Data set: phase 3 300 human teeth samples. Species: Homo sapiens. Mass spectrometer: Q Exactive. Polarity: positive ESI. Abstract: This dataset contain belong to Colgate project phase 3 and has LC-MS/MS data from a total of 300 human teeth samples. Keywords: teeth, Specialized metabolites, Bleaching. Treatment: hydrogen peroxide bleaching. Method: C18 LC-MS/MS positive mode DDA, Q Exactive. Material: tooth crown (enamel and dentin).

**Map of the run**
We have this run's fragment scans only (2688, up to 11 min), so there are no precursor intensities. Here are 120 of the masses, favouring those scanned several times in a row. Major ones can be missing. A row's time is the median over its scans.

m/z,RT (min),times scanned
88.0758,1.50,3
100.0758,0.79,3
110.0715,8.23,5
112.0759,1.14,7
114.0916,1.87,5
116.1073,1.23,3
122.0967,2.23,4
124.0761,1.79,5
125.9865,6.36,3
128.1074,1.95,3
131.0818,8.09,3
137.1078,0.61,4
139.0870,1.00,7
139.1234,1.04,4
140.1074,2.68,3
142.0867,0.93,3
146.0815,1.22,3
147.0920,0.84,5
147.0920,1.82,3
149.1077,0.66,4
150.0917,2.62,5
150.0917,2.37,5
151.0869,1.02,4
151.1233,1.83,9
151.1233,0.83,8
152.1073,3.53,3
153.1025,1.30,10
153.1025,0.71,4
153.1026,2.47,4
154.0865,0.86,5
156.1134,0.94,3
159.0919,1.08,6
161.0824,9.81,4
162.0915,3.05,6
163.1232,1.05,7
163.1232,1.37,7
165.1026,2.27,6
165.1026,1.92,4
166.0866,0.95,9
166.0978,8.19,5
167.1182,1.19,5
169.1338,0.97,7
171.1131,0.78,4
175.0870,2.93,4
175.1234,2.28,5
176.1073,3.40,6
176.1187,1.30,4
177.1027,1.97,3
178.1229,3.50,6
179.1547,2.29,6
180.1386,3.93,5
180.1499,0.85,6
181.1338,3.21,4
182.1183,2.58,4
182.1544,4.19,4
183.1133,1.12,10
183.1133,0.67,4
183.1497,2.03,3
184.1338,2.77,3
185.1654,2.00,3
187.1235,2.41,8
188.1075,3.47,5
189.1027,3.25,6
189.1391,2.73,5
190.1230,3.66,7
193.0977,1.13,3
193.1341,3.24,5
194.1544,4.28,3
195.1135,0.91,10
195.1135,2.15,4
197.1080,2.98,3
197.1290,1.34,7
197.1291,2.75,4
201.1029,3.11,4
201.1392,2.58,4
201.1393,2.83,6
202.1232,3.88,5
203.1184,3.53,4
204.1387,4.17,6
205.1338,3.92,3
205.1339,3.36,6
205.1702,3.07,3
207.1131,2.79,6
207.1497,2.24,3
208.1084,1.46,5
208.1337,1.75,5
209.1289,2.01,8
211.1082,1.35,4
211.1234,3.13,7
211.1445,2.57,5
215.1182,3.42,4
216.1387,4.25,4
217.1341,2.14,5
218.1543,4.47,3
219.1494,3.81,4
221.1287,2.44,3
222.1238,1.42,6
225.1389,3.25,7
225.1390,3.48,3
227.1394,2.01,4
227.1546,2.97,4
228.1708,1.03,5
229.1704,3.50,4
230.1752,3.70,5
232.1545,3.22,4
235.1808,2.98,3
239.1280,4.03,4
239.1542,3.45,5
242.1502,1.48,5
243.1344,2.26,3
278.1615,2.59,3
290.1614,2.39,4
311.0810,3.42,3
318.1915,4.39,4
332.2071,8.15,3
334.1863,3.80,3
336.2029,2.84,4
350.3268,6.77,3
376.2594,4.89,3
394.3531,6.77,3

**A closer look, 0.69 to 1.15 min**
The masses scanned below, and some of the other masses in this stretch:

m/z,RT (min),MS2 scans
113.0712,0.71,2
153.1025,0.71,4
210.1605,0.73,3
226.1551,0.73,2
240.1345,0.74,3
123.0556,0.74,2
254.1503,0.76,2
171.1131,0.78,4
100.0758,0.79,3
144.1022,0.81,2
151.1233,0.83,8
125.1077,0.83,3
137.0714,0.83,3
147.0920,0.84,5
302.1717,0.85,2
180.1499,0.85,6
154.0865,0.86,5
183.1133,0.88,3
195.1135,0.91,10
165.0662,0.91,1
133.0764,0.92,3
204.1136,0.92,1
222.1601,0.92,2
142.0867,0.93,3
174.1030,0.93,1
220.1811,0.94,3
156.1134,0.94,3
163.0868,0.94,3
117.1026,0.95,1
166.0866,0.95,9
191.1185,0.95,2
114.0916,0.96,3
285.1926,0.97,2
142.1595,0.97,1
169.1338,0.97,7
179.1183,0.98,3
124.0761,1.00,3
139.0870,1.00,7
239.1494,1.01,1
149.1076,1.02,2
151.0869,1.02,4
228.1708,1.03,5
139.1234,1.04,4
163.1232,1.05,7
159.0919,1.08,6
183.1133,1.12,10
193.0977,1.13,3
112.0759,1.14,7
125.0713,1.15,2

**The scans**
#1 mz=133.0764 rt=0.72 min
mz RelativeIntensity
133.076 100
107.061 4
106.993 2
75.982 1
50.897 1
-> Best ion formula, uncertain: C8H9N2+.

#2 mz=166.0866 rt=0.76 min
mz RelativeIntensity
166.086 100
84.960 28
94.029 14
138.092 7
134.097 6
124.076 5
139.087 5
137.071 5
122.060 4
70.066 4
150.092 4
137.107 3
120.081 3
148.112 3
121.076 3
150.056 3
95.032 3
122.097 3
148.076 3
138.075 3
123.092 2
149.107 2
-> The ion is C9H12NO2+.

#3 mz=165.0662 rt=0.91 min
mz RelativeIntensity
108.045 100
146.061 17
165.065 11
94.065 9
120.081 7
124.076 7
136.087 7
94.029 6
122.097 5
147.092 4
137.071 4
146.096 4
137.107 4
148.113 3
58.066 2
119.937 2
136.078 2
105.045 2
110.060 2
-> Likely formula C8H8N2O2 ([M+H]+, ion C8H9N2O2+).
Peaks:
  165.065 C8H9N2O2+ (precursor)
  137.071 C7H9N2O+ (CO lost)
  108.045 C6H6NO+ (C2H3NO lost)
  94.065 C6H8N+ (C2HNO2 lost)
  94.029 C5H4NO+ (C3H5NO lost)

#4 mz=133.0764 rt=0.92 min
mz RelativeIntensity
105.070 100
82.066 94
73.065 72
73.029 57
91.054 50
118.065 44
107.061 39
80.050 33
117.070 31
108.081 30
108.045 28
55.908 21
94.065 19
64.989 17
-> Best ion formula, uncertain: C8H9N2+.

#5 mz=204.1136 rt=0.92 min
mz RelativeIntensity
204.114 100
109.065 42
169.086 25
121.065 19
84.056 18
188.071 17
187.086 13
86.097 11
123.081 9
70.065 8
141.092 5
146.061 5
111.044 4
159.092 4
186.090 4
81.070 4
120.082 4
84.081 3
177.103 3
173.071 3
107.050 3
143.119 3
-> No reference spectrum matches. No formula scored well. Fragments with one fitting formula: 159.092 C10H11N2+, 141.092 C8H13O2+, 123.081 C8H11O+, 121.065 C8H9O+, 120.082 C8H10N+, 109.065 C7H9O+, 107.050 C7H7O+, 86.097 C5H12N+, 84.081 C5H10N+, 84.056 C3H6N3+, 81.070 C6H9+, 70.065 C4H8N+. Commonly read as 86.097 (leucine or isoleucine immonium), 70.065 (proline immonium), though other structures fit.

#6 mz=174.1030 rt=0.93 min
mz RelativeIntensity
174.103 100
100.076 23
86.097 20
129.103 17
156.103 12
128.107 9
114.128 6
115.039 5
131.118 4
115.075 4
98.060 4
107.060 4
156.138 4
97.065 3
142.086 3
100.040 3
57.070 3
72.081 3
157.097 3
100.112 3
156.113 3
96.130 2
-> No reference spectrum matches. No formula scored well. Fragments with one fitting formula: 114.128 C7H16N+, 107.060 C6H7N2+, 100.112 C6H14N+, 97.065 C6H9O+, 86.097 C5H12N+, 72.081 C4H10N+, 57.070 C4H9+. Commonly read as 86.097 (leucine or isoleucine immonium), though other structures fit.

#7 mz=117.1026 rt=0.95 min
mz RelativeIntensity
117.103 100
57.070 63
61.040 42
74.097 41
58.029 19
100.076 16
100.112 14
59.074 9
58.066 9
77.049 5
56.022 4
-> Likely formula C5H12N2O ([M+H]+, ion C5H13N2O+).
Peaks:
  117.103 C5H13N2O+ (precursor)
  100.076 C5H10NO+ (NH3 lost)
  74.097 C4H12N+ (HNCO lost)
  58.066 C3H8N+ (C2H5NO lost)
  58.029 C2H4NO+ (C3H9N lost)
  57.070 C4H9+ (CH4N2O lost)

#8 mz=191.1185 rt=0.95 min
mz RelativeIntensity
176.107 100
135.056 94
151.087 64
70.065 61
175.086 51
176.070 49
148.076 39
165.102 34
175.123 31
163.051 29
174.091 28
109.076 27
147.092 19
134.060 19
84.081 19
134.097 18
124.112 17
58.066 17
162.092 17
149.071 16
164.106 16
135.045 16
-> Best ion formula, uncertain: C11H15N2O+.
Peaks:
  174.091 C11H12NO+ (NH3 lost)
  165.102 C9H13N2O+ (C2H2 lost)
  164.106 C10H14NO+ (HCN lost)
  162.092 C10H12NO+ (CH3N lost)
  151.087 C8H11N2O+ (C3H4 lost)
  149.071 C8H9N2O+ (C3H6 lost)
  148.076 C9H10NO+ (C2H5N lost)
  147.092 C9H11N2+ (C2H4O lost)
  135.056 C7H7N2O+ (C4H8 lost)
  134.097 C9H12N+ (C2H3NO lost)
  134.060 C8H8NO+ (C3H7N lost)
  124.112 C8H14N+ (C3HNO lost)
  109.076 C6H9N2+ (C5H6O lost)
  84.081 C5H10N+
  70.065 C4H8N+
  58.066 C3H8N+

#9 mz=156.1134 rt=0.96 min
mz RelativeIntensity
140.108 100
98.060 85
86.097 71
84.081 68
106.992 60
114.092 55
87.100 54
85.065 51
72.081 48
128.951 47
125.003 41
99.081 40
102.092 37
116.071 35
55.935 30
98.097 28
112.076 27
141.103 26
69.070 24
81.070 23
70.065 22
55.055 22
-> Likely formula C7H13N3O ([M+H]+, ion C7H14N3O+). This scan alone may not settle the call.
Peaks:
  114.092 C6H12NO+ (CH2N2 lost)
  112.076 C6H10NO+ (CH4N2 lost)
  102.092 C5H12NO+ (C2H2N2 lost)
  99.081 C6H11O+ (CH3N3 lost)
  98.097 C6H12N+ (CH2N2O lost)
  98.060 C5H8NO+ (C2H6N2 lost)
  86.097 C5H12N+ (C2H2N2O lost)
  85.065 C5H9O+ (C2H5N3 lost)
  84.081 C5H10N+ (C2H4N2O lost)
  81.070 C6H9+ (CH5N3O lost)
  72.081 C4H10N+ (C3H4N2O lost)
  70.065 C4H8N+ (C3H6N2O lost)
  69.070 C5H9+ (C2H5N3O lost)
  55.055 C4H7+

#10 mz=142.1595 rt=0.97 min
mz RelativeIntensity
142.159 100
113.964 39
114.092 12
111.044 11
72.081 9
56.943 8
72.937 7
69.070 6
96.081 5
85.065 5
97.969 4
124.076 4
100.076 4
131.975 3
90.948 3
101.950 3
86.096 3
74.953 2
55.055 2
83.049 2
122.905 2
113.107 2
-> Best ion formula, uncertain: C9H20N+. This spectrum alone may not be enough to confirm it.

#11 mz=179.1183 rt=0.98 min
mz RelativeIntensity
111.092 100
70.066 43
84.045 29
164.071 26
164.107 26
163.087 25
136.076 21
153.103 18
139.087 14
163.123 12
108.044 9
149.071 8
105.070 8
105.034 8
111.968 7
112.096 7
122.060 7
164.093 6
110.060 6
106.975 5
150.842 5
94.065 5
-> The ion is C10H15N2O+.
Peaks:
  163.087 C9H11N2O+ (CH4 lost)
  153.103 C8H13N2O+ (C2H2 lost)
  149.071 C8H9N2O+ (C2H6 lost)
  139.087 C7H11N2O+ (C3H4 lost)
  136.076 C8H10NO+ (C2H5N lost)
  122.060 C7H8NO+ (C3H7N lost)
  111.092 C6H11N2+ (C4H4O lost)
  110.060 C6H8NO+ (C4H7N lost)
  108.044 C6H6NO+ (C4H9N lost)
  105.070 C8H9+ (C2H6N2O lost)
  105.034 C7H5O+ (C3H10N2 lost)
  94.065 C6H8N+ (C4H7NO lost)
  84.045 C4H6NO+ (C6H9N lost)
  70.066 C4H8N+

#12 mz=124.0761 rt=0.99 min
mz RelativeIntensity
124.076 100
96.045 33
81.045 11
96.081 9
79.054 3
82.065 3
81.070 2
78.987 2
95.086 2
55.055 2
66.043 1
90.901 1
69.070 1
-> The ion is C7H10NO+.
Peaks:
  124.076 C7H10NO+ (precursor)
  96.081 C6H10N+ (CO lost)
  96.045 C5H6NO+ (C2H4 lost)
  82.065 C5H8N+ (C2H2O lost)
  81.070 C6H9+ (HNCO lost)
  79.054 C6H7+ (CH3NO lost)
  55.055 C4H7+ (C3H3NO lost)

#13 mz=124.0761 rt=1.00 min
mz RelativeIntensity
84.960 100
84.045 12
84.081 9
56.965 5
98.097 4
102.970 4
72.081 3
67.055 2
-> Best ion formula, uncertain: C7H10NO+. This scan alone may not settle the call. Some main peaks are unassigned, so the spectrum may be mixed.

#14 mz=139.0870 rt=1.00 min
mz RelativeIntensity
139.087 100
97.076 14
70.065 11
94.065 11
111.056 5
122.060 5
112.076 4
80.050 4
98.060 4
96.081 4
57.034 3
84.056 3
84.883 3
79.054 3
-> The ion is C7H11N2O+.
Peaks:
  139.087 C7H11N2O+ (precursor)
  122.060 C7H8NO+ (NH3 lost)
  112.076 C6H10NO+ (HCN lost)
  111.056 C5H7N2O+ (C2H4 lost)
  98.060 C5H8NO+ (C2H3N lost)
  97.076 C5H9N2+ (C2H2O lost)
  96.081 C6H10N+ (HNCO lost)
  94.065 C6H8N+ (CH3NO lost)
  80.050 C5H6N+ (C2H5NO lost)
  79.054 C6H7+ (CH4N2O lost)
  70.065 C4H8N+ (C3H3NO lost)
  57.034 C3H5O+ (C4H6N2 lost)

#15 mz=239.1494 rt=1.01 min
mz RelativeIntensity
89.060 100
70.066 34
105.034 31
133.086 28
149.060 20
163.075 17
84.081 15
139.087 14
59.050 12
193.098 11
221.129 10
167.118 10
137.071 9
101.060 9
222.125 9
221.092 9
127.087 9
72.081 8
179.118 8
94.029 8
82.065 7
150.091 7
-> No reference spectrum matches. No formula scored well. Fragments with one fitting formula: 167.118 C9H15N2O+, 150.091 C9H12NO+, 139.087 C7H11N2O+, 137.071 C7H9N2O+, 133.086 C6H13O3+, 127.087 C6H11N2O+, 94.029 C5H4NO+, 89.060 C4H9O2+, 84.081 C5H10N+, 82.065 C5H8N+, 72.081 C4H10N+, 70.066 C4H8N+, 59.050 C3H7O+. Commonly read as 133.086 (polyethylene glycol unit), 89.060 (polyethylene glycol unit), 70.066 (proline immonium), though other structures fit.

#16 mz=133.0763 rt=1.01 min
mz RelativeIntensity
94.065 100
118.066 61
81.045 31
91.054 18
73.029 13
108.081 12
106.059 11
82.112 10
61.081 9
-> Best ion formula, uncertain: C8H9N2+.
Peaks:
  94.065 C6H8N+ (C2HN lost)
  91.054 C7H7+ (CH2N2 lost)
  81.045 C4H5N2+ (C4H4 lost)

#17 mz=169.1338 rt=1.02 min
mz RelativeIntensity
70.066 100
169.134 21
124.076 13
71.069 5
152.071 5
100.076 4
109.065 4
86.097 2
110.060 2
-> Likely formula C9H16N2O ([M+H]+, ion C9H17N2O+).
Peaks:
  169.134 C9H17N2O+ (precursor)
  124.076 C7H10NO+ (C2H7N lost)
  109.065 C7H9O+ (C2H8N2 lost)
  100.076 C5H10NO+ (C4H7N lost)
  70.066 C4H8N+ (C5H9NO lost)

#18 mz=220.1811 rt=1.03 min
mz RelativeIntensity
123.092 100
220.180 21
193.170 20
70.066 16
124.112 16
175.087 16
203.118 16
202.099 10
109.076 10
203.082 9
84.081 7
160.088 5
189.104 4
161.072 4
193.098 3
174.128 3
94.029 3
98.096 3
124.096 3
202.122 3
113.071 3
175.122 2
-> Best ion formula, uncertain: C13H22N3+.
Peaks:
  220.180 C13H22N3+ (precursor)
  193.170 C12H21N2+ (HCN lost)
  124.112 C8H14N+ (C5H8N2 lost)
  123.092 C7H11N2+ (C6H11N lost)
  109.076 C6H9N2+
  84.081 C5H10N+
  70.066 C4H8N+

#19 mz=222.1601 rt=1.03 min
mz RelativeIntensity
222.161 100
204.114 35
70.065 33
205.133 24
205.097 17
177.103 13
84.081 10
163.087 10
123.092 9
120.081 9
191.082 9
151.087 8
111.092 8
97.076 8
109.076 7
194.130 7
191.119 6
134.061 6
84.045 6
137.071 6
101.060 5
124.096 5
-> Best ion formula, uncertain: C12H20N3O+. This scan alone may not settle the call.
Peaks:
  222.161 C12H20N3O+ (precursor)
  205.133 C12H17N2O+ (NH3 lost)
  194.130 C10H16N3O+ (C2H4 lost)
  191.119 C11H15N2O+ (CH5N lost)
  177.103 C10H13N2O+ (C2H7N lost)
  163.087 C9H11N2O+ (C3H9N lost)
  151.087 C8H11N2O+ (C4H9N lost)
  137.071 C7H9N2O+ (C5H11N lost)
  134.061 C8H8NO+ (C4H12N2 lost)
  123.092 C7H11N2+ (C5H9NO lost)
  120.081 C8H10N+
  111.092 C6H11N2+
  109.076 C6H9N2+
  97.076 C5H9N2+
  84.081 C5H10N+
  84.045 C4H6NO+
  70.065 C4H8N+

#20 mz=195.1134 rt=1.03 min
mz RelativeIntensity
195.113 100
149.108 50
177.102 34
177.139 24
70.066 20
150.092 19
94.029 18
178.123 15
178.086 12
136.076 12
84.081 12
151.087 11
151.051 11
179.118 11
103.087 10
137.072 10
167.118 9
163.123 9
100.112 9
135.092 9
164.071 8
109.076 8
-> The ion is C10H15N2O2+.
Peaks:
  195.113 C10H15N2O2+ (precursor)
  178.086 C10H12NO2+ (NH3 lost)
  177.102 C10H13N2O+ (H2O lost)
  167.118 C9H15N2O+ (CO lost)
  164.071 C9H10NO2+ (CH5N lost)
  151.087 C8H11N2O+ (C2H4O lost)
  151.051 C7H7N2O2+ (C3H8 lost)
  150.092 C9H12NO+ (CH3NO lost)
  149.108 C9H13N2+ (CH2O2 lost)
  137.072 C7H9N2O+ (C3H6O lost)
  136.076 C8H10NO+ (C2H5NO lost)
  135.092 C8H11N2+ (C2H4O2 lost)
  109.076 C6H9N2+ (C4H6O2 lost)
  103.087 C4H11N2O+ (C6H4O lost)
  94.029 C5H4NO+
  84.081 C5H10N+
  70.066 C4H8N+

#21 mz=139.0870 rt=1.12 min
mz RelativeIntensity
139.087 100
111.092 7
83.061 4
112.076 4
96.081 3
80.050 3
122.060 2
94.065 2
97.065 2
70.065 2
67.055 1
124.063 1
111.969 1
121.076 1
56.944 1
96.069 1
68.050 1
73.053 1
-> The ion is C7H11N2O+.
Peaks:
  139.087 C7H11N2O+ (precursor)
  124.063 C6H8N2O+•
  122.060 C7H8NO+ (NH3 lost)
  121.076 C7H9N2+ (H2O lost)
  112.076 C6H10NO+ (HCN lost)
  111.092 C6H11N2+ (CO lost)
  97.065 C6H9O+ (CH2N2 lost)
  96.081 C6H10N+ (HNCO lost)
  94.065 C6H8N+ (CH3NO lost)
  83.061 C4H7N2+ (C3H4O lost)
  80.050 C5H6N+ (C2H5NO lost)
  70.065 C4H8N+ (C3H3NO lost)
  68.050 C4H6N+ (C3H5NO lost)
  67.055 C5H7+ (C2H4N2O lost)

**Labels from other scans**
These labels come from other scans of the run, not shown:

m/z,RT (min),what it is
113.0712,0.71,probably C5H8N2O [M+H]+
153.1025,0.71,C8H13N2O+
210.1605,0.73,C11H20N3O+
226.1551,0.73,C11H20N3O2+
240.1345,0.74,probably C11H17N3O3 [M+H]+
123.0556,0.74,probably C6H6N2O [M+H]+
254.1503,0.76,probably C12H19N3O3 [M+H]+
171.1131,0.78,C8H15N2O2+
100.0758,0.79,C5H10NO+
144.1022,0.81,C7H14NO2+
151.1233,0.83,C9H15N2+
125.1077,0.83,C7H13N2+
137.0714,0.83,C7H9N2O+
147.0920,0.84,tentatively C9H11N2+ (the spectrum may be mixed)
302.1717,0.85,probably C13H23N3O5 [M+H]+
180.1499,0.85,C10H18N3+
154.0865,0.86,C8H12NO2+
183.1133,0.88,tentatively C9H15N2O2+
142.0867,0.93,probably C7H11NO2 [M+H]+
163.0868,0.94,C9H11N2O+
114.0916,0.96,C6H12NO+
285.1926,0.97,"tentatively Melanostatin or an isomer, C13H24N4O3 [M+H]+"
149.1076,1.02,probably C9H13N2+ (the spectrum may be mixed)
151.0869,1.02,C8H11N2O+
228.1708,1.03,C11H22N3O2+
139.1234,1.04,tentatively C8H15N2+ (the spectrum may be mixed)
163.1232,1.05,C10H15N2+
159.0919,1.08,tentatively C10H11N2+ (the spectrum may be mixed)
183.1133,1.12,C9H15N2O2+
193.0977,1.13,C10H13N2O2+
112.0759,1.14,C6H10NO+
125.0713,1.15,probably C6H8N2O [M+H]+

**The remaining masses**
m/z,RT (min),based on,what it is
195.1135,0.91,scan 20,C10H15N2O2+
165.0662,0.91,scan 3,probably C8H8N2O2 [M+H]+
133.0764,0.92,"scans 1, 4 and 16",tentatively C8H9N2+
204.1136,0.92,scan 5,no label
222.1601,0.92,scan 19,tentatively C12H20N3O+
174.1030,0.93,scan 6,no label
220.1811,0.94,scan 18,tentatively C13H22N3+
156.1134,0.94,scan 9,probably C7H13N3O [M+H]+
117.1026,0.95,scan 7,probably C5H12N2O [M+H]+
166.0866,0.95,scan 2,probably C9H12NO2+
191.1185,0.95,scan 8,tentatively C11H15N2O+
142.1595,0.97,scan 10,tentatively C9H20N+
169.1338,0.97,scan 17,probably C9H16N2O [M+H]+
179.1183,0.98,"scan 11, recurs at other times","C10H15N2O+ (perhaps background, or a peak's tail)"
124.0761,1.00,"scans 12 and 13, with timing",probably [M+H-H2O]+ of the molecule that gives 142.0867 (C7H11NO2)
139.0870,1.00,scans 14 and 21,C7H11N2O+
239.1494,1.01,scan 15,no label

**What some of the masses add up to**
- At 0.93 min, 2 masses probably come from one molecule, C7H11NO2: 142.0867 [M+H]+ and 124.0761 [M+H-H2O]+.